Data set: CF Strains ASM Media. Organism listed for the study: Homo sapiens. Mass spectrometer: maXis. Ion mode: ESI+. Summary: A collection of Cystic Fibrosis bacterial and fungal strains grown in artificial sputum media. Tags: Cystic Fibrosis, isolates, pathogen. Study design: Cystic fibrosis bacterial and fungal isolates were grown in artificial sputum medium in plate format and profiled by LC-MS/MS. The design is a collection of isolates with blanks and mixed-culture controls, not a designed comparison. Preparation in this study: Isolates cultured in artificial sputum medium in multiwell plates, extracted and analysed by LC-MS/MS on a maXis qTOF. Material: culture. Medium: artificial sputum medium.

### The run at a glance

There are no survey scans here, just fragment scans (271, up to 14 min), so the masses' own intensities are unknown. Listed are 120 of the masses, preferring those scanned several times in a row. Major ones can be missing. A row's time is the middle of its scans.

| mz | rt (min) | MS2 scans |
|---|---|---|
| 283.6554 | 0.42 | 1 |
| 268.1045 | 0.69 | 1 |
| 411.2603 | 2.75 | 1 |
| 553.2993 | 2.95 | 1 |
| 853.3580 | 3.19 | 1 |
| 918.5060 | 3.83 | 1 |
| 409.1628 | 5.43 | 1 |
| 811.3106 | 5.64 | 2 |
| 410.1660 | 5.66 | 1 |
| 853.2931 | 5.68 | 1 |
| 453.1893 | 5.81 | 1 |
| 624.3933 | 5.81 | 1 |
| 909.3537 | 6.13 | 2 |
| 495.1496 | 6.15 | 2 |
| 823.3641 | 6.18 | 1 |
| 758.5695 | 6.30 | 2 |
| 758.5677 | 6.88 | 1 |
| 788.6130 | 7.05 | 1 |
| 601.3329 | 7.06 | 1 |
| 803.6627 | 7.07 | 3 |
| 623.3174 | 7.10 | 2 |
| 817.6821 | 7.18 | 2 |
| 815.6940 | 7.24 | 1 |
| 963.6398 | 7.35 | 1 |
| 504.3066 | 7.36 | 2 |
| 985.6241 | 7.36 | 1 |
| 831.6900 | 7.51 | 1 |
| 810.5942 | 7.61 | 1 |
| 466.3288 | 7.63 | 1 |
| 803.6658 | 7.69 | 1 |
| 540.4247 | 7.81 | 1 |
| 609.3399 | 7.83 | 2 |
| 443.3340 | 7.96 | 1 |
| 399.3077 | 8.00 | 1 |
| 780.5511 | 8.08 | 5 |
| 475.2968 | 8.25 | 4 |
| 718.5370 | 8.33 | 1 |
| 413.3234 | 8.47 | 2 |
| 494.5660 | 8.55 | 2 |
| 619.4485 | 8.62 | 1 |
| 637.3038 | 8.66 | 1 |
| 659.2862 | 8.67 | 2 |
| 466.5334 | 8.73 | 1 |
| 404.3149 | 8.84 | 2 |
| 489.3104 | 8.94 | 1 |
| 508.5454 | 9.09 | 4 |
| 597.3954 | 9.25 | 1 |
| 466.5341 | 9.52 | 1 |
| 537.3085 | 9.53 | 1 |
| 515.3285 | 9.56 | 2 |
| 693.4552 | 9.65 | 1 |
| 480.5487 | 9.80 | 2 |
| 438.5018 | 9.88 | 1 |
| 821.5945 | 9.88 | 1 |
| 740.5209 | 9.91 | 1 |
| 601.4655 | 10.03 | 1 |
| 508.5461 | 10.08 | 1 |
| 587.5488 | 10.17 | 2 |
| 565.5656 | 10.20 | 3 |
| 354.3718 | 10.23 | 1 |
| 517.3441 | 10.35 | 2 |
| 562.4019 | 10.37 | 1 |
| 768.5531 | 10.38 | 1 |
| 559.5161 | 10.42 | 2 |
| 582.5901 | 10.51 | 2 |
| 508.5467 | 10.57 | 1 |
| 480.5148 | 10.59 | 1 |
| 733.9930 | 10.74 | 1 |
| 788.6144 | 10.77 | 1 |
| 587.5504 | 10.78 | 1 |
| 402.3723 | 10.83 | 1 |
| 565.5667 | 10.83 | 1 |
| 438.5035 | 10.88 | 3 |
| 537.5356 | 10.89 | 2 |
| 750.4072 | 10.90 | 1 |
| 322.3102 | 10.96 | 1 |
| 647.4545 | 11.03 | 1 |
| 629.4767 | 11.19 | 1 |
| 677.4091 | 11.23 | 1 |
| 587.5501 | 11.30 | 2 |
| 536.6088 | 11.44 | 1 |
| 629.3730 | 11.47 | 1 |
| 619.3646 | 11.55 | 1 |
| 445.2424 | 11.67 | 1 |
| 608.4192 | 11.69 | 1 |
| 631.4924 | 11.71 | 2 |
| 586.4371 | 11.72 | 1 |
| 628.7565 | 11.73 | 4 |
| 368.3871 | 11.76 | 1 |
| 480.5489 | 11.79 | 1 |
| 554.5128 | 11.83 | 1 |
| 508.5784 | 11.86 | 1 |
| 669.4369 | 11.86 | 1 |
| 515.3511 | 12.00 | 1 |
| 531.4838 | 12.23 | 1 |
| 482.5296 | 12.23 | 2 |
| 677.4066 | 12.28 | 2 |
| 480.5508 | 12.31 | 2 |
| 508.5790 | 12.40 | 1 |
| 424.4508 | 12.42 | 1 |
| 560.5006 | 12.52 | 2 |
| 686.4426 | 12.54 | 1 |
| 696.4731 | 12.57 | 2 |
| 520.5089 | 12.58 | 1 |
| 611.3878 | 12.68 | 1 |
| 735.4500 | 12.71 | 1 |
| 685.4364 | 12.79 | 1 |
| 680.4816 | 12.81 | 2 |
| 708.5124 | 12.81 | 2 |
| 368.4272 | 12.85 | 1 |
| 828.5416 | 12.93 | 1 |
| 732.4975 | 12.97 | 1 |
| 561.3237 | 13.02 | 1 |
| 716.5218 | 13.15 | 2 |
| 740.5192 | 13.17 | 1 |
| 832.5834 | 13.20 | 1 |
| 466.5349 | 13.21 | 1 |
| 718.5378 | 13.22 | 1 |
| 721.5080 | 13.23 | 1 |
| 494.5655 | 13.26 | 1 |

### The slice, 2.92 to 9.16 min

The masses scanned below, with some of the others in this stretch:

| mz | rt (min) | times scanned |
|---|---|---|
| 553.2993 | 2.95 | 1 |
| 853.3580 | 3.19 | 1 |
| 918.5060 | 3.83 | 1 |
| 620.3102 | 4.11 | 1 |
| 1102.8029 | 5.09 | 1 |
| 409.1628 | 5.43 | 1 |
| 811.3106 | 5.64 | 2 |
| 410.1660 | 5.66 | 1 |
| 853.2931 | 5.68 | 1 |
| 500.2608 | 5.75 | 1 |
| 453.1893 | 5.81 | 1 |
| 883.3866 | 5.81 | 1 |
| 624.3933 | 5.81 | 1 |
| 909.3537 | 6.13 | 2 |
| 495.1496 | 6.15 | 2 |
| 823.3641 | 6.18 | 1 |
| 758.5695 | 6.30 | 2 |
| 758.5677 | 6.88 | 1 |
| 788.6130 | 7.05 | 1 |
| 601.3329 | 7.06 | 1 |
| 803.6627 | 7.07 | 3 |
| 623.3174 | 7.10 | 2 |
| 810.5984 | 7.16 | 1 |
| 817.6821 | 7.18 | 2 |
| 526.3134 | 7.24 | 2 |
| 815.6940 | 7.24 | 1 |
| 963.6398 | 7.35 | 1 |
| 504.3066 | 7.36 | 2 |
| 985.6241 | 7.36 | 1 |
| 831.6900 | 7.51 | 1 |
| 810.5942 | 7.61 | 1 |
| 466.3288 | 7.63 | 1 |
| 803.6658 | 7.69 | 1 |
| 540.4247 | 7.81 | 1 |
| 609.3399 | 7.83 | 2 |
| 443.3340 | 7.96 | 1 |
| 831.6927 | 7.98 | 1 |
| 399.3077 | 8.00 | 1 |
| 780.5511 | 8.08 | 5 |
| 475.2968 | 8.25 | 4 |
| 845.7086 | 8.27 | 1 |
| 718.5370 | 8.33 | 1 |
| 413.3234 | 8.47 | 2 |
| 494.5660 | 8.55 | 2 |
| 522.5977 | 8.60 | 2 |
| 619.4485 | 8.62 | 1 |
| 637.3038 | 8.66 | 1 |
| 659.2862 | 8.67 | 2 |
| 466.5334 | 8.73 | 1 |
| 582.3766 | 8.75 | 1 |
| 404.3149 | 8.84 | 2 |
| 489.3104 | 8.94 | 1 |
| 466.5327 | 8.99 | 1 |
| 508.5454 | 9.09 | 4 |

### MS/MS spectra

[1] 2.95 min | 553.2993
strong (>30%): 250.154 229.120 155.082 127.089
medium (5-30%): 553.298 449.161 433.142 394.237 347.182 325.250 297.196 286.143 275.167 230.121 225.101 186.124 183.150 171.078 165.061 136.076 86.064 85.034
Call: No confident formula. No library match.

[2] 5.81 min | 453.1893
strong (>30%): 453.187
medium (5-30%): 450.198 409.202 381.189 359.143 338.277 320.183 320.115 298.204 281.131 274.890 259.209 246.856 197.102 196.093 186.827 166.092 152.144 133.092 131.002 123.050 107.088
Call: Best ion formula, uncertain: C24H30NaO7+. Another ion of the same compound would help confirm this.

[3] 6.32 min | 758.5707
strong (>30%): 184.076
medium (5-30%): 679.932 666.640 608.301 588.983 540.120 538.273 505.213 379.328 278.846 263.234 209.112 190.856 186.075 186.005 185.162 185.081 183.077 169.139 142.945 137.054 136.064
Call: Likely the lipid PC 34:2 (C42H80NO8P, [M+H]+). Much of the strong signal is not assigned to this ion.

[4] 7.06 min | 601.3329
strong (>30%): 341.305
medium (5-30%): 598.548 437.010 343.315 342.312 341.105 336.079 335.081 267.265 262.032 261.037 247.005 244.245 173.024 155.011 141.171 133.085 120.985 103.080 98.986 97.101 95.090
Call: Likely the lipid LPI 18:0 (C27H53O12P, [M+H]+). (p = 0.75).
Peak formulas, by exact mass: 97.101: C7H13+; 133.085: C6H13O3+; 155.011: C3H8O5P+; 261.037: C6H14O9P+; 341.305: C21H41O3+

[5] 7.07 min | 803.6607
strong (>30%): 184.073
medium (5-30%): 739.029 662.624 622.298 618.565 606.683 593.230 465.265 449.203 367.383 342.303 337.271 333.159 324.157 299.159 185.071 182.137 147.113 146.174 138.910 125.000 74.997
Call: Tentatively the lipid SM 40:0;O4 (C45H93N2O8P, [M+H-H2O]+). (p = 0.58).
Peak formulas, by exact mass: 125.000: C2H6O4P+; 147.113: C6H15N2O2+; 184.073: C5H15NO4P+; 185.071: C11H9N2O+; 662.624: C39H85NO4P+

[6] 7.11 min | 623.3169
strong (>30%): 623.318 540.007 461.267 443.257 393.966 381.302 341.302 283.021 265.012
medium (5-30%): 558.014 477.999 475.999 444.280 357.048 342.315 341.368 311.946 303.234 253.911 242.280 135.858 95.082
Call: Elutes with scan 4, and the two masses fit one molecule, C27H53O12P, as [M+H]+ there and [M+Na]+ here. Tentatively the lipid LPI 18:0 (C27H53O12P, [M+Na]+).

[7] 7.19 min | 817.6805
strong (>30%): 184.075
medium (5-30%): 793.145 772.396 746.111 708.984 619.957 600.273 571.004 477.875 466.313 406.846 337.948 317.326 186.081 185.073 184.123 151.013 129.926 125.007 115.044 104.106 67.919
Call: Tentatively the lipid PC O-38:2 (C46H90NO7P, [M+NH4]+).

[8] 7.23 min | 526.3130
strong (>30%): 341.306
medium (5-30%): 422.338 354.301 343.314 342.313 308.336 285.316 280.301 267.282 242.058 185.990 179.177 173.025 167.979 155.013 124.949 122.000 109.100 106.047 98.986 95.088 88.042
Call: Likely the lipid LPS 18:0 (C24H48NO9P, [M+H]+). (p = 0.75).
Peak formulas, by exact mass: 98.986: H4O4P+; 122.000: C2H5NO3P+; 242.058: C10H13NO4P+; 280.301: C19H38N+; 285.316: C19H41O+; 341.306: C21H41O3+; 354.301: C21H40NO3+

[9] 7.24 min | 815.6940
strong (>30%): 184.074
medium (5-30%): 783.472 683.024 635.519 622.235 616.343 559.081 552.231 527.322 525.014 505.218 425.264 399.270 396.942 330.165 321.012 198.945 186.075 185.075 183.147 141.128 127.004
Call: Tentatively the lipid SM 42:1;O2 (C47H95N2O6P, [M+H]+). This scan alone may not settle the call. (p = 0.67).
Peak formulas, by exact mass: 141.128: C9H17O+

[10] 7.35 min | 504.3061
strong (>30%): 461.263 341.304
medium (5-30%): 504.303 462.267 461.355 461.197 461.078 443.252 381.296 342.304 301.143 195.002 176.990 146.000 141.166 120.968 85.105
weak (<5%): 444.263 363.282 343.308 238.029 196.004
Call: Tentative: LPE 18:0 (C23H48NO7P, [M+Na]+).
Peak formulas, by exact mass: 120.968: C2H2O4P+; 146.000: C4H5NO3P+; 195.002: C3H9NaO6P+; 341.304: C21H41O3+; 381.296: C21H42NaO4+; 443.252: C21H41NaO6P+ (C2H7NO lost); 461.263: C21H43NaO7P+ (C2H5N lost); 504.303: C23H48NNaO7P+ (precursor)

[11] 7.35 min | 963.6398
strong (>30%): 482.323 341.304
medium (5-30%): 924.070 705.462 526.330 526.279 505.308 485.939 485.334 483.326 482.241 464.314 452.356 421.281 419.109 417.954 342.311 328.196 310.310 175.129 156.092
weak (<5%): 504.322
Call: Elutes with scan 10, and the two masses fit one molecule, C23H48NO7P, as [M+Na]+ there and [2M+H]+ here. The ion is then C46H97N2O14P2+.
Peak formulas, by exact mass: 310.310: C20H40NO+; 341.304: C21H41O3+

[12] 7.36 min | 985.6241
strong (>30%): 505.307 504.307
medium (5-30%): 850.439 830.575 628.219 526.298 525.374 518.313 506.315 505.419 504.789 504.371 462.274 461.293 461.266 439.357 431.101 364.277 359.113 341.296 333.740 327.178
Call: Appears at about the same time as scan 10, and together they fit one molecule, C23H48NO7P, as [M+Na]+ there and [2M+Na]+ here. So this ion is probably C46H96N2NaO14P2+.

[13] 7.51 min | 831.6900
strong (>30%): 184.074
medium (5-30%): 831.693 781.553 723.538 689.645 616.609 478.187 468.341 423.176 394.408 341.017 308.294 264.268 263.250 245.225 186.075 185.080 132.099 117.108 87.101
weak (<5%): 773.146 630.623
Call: Best ion formula, uncertain: C47H96N2O7P+.
Peak formulas, by exact mass: 186.075: C8H12NO4+; 245.225: C18H29+; 264.268: C18H34N+; 308.294: C20H38NO+; 394.408: C26H52NO+; 831.693: C47H96N2O7P+ (precursor)

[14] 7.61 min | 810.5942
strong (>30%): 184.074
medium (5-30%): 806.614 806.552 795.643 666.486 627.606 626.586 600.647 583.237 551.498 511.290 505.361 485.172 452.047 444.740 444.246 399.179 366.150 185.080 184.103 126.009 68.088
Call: Likely the lipid PC 38:4 (C46H84NO8P, [M+H]+). This scan alone may not settle the call. (p = 0.72).
Peak formulas, by exact mass: 184.074: C5H15NO4P+; 600.647: C42H82N+; 626.586: C42H76NO2+; 627.606: C43H79O2+; 666.486: C38H69NO6P+

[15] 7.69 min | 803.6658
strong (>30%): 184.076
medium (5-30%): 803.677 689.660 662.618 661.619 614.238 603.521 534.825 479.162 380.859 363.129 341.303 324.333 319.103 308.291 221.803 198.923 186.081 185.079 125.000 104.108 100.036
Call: Best ion formula, uncertain: C45H92N2O7P+. (p = 0.75).
Peak formulas, by exact mass: 104.108: C5H14NO+; 125.000: C2H6O4P+; 184.076: C12H10NO+; 341.303: C21H41O3+; 662.618: C39H85NO4P+

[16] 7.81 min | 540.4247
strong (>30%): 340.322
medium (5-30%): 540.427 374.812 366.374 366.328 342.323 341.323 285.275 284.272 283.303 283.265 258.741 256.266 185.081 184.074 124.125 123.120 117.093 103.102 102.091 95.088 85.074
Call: Best ion formula, uncertain: C31H58NO6+. (p = 0.78).
Peak formulas, by exact mass: 102.091: C5H12NO+; 185.081: C9H13O4+; 256.266: C16H34NO+; 283.265: C18H35O2+; 340.322: C21H42NO2+; 366.374: C24H48NO+; 540.427: C31H58NO6+ (precursor)

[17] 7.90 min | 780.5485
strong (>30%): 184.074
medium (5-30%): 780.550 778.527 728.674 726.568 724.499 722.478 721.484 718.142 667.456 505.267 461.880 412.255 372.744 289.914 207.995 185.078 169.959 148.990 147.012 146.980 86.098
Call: Likely the lipid PC 36:5 (C44H78NO8P, [M+H]+). (p = 0.75).
Peak formulas, by exact mass: 184.074: C5H15NO4P+; 721.484: C41H70O8P+ (C3H9N lost); 722.478: C40H69NO8P+ (C4H10 lost); 780.550: C44H79NO8P+ (precursor)

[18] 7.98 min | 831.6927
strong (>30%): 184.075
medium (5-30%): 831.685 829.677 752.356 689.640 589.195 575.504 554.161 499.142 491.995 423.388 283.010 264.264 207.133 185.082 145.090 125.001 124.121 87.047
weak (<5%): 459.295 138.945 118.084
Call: Best ion formula, uncertain: C47H96N2O7P+.
Peak formulas, by exact mass: 125.001: C2H6O4P+; 185.082: C9H13O4+; 207.133: C8H19N2O4+

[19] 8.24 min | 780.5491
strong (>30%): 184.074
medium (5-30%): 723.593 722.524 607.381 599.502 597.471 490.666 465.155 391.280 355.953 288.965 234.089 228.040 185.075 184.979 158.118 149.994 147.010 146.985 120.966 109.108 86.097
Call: Tentatively the lipid PC 36:5 (C44H78NO8P, [M+H]+). This scan alone may not settle the call. (p = 0.70).
Peak formulas, by exact mass: 86.097: C5H12N+; 146.985: C4H4O4P+; 149.994: C3H5NO4P+; 158.118: C8H16NO2+; 234.089: C9H17NO4P+; 599.502: C39H67O4+; 607.381: C34H56O7P+

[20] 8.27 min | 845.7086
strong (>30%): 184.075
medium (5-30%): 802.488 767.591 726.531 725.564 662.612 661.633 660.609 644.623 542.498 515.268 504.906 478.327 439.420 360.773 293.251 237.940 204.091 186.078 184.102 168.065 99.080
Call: Tentatively the lipid PC O-40:2 (C48H94NO7P, [M+NH4]+). (p = 0.58).
Peak formulas, by exact mass: 99.080: C6H11O+; 168.065: C8H10NO3+; 184.075: C12H10NO+; 478.327: C24H49NO6P+

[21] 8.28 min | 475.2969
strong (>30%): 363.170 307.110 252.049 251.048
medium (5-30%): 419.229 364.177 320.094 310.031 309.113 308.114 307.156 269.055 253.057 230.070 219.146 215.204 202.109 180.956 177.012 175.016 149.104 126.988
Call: C28H44O4P+; most likely C28H43O4P as [M+H]+. No structure assigned. This scan alone may not settle the call. (p = 0.71).
Structure candidates for C28H43O4P [M+H]+, most likely first: 0.15 CC(C)(C)CC(C)(C)c1ccc(OP(=O)(O)Oc2ccc(C(C)(C)CC(C)(C)C)cc2)cc1; 0.05 bis(2,4-ditert-butylphenyl) hydrogen phosphate, CC(C)(C)c1ccc(OP(=O)(O)Oc2ccc(C(C)(C)C)cc2C(C)(C)C)c(C(C)(C)C)c1; 0.80 something else
Peak formulas, by exact mass: 175.016: C6H8O4P+; 307.110: C16H20O4P+; 363.170: C20H28O4P+

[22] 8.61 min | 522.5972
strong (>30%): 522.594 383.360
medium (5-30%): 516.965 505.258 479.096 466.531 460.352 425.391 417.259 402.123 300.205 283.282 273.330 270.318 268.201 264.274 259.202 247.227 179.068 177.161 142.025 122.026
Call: Best ion formula, uncertain: C36H76N+.

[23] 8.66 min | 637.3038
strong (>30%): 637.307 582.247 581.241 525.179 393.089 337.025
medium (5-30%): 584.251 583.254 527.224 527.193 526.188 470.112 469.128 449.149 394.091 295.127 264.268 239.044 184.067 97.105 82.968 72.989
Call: Best ion formula, uncertain: C33H51O8P2+. (p = 0.58).
Structure candidates for C33H50O8P2 [M+H]+, most likely first: 0.47 CC(C)(C)c1ccc(OP2(=O)OCC3(CO2)COP(=O)(Oc2ccc(C(C)(C)C)cc2C(C)(C)C)OC3)c(C(C)(C)C)c1; 0.53 something else
Peak formulas, by exact mass: 239.044: C4H17O7P2+; 393.089: C15H23O8P2+; 449.149: C19H31O8P2+; 525.179: C25H35O8P2+; 527.193: C25H37O8P2+; 581.241: C29H43O8P2+ (C4H8 lost); 583.254: C29H45O8P2+ (C4H6 lost); 637.307: C33H51O8P2+ (precursor)

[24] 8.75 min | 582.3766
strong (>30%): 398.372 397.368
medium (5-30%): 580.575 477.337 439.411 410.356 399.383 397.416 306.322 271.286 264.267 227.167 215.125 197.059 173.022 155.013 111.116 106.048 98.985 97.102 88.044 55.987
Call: Likely the lipid LPS 22:0 (C28H56NO9P, [M+H]+). (p = 0.75).
Peak formulas, by exact mass: 97.102: C7H13+; 98.985: H4O4P+; 111.116: C8H15+; 197.059: C13H9O2+; 264.267: C18H34N+; 397.368: C25H49O3+; 399.383: C25H51O3+; 477.337: C25H50O6P+

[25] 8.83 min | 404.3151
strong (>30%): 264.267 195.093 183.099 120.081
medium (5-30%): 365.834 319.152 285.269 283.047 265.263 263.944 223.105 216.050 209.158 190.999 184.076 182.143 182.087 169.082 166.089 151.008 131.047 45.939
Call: [M+H]+ of C25H41NO3; a weak lead is Phe-C16:0, CCCCCCCCCCCCCCCC(=O)NC(Cc1ccccc1)C(=O)O or something close to it. Much of the strong signal is not assigned to this ion.

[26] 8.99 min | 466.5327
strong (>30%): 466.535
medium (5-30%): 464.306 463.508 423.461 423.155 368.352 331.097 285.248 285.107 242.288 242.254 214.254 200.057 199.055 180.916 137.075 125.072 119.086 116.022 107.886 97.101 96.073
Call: Best ion formula, uncertain: C32H68N+. This scan alone may not settle the call.

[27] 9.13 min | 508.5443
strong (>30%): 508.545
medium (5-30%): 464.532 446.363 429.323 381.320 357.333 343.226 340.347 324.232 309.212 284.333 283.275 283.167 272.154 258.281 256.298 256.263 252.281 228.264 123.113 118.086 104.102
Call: Best ion formula, uncertain: C34H70NO+.

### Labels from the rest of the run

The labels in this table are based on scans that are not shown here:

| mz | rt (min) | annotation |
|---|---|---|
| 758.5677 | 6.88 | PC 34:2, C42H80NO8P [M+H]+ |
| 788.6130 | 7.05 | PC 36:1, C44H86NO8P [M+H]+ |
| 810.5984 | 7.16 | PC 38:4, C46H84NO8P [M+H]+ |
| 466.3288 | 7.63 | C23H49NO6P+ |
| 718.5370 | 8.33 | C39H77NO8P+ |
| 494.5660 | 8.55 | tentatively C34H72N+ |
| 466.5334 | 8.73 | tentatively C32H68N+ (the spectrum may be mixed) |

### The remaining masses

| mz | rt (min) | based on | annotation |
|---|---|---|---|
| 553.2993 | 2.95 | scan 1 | not assigned |
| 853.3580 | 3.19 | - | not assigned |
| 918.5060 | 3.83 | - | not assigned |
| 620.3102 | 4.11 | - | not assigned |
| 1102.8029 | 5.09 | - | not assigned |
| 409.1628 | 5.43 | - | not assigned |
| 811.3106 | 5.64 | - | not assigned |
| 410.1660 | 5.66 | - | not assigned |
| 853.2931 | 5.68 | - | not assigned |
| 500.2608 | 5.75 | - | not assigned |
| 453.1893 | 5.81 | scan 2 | tentatively C24H30NaO7+ |
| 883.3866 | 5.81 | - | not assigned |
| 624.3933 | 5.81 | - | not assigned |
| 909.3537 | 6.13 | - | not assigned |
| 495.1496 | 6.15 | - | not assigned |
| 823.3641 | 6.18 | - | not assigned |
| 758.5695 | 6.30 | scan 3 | likely PC 34:2, C42H80NO8P [M+H]+ (the spectrum may be mixed) |
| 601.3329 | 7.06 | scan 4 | likely LPI 18:0, C27H53O12P [M+H]+ |
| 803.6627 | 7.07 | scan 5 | tentatively SM 40:0;O4, C45H93N2O8P [M+H-H2O]+ |
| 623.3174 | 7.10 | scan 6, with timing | probably [M+Na]+ of the molecule that gives 601.3329 (likely LPI 18:0) |
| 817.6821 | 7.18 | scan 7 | tentatively PC O-38:2, C46H90NO7P [M+NH4]+ |
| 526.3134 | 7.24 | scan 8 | likely LPS 18:0, C24H48NO9P [M+H]+ |
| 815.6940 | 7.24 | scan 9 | tentatively SM 42:1;O2, C47H95N2O6P [M+H]+ |
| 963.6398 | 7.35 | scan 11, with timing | probably [2M+H]+ of the molecule that gives 504.3066 (tentatively LPE 18:0 or an isomer) |
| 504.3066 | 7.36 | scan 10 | tentatively LPE 18:0 or an isomer, C23H48NO7P [M+Na]+ |
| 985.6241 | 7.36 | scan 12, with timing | probably [2M+Na]+ of the molecule that gives 504.3066 (tentatively LPE 18:0 or an isomer) |
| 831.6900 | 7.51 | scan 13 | tentatively C47H96N2O7P+ |
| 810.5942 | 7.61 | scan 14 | likely PC 38:4, C46H84NO8P [M+H]+ |
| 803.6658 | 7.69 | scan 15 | tentatively C45H92N2O7P+ |
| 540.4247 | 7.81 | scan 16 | tentatively C31H58NO6+ |
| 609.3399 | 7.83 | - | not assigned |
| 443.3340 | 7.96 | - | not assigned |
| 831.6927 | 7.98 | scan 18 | tentatively C47H96N2O7P+ |
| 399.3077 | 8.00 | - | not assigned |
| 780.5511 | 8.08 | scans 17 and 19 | likely PC 36:5, C44H78NO8P [M+H]+ |
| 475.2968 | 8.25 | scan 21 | probably C28H43O4P [M+H]+ |
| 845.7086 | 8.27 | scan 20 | tentatively PC O-40:2, C48H94NO7P [M+NH4]+ |
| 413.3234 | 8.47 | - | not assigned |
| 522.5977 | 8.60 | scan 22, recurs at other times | tentatively C36H76N+ (perhaps background, or a peak's tail) |
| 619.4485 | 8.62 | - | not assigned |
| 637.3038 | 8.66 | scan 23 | tentatively C33H51O8P2+ |
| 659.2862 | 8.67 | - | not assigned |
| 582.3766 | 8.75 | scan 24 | likely LPS 22:0, C28H56NO9P [M+H]+ |
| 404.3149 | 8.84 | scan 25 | tentatively Phe-C16:0 or an isomer, C25H41NO3 [M+H]+ (the spectrum may be mixed) |
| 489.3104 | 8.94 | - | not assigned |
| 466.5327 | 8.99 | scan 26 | tentatively C32H68N+ |
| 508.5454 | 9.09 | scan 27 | tentatively C34H70NO+ |

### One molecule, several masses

- At 7.06 min, 2 masses probably come from one molecule, likely LPI 18:0 (C27H53O12P): 601.3329 [M+H]+ and 623.3174 [M+Na]+.
- At 7.36 min, 3 masses probably come from one molecule, tentatively LPE 18:0 or an isomer (C23H48NO7P): 504.3066 [M+Na]+, 963.6398 [2M+H]+ and 985.6241 [2M+Na]+.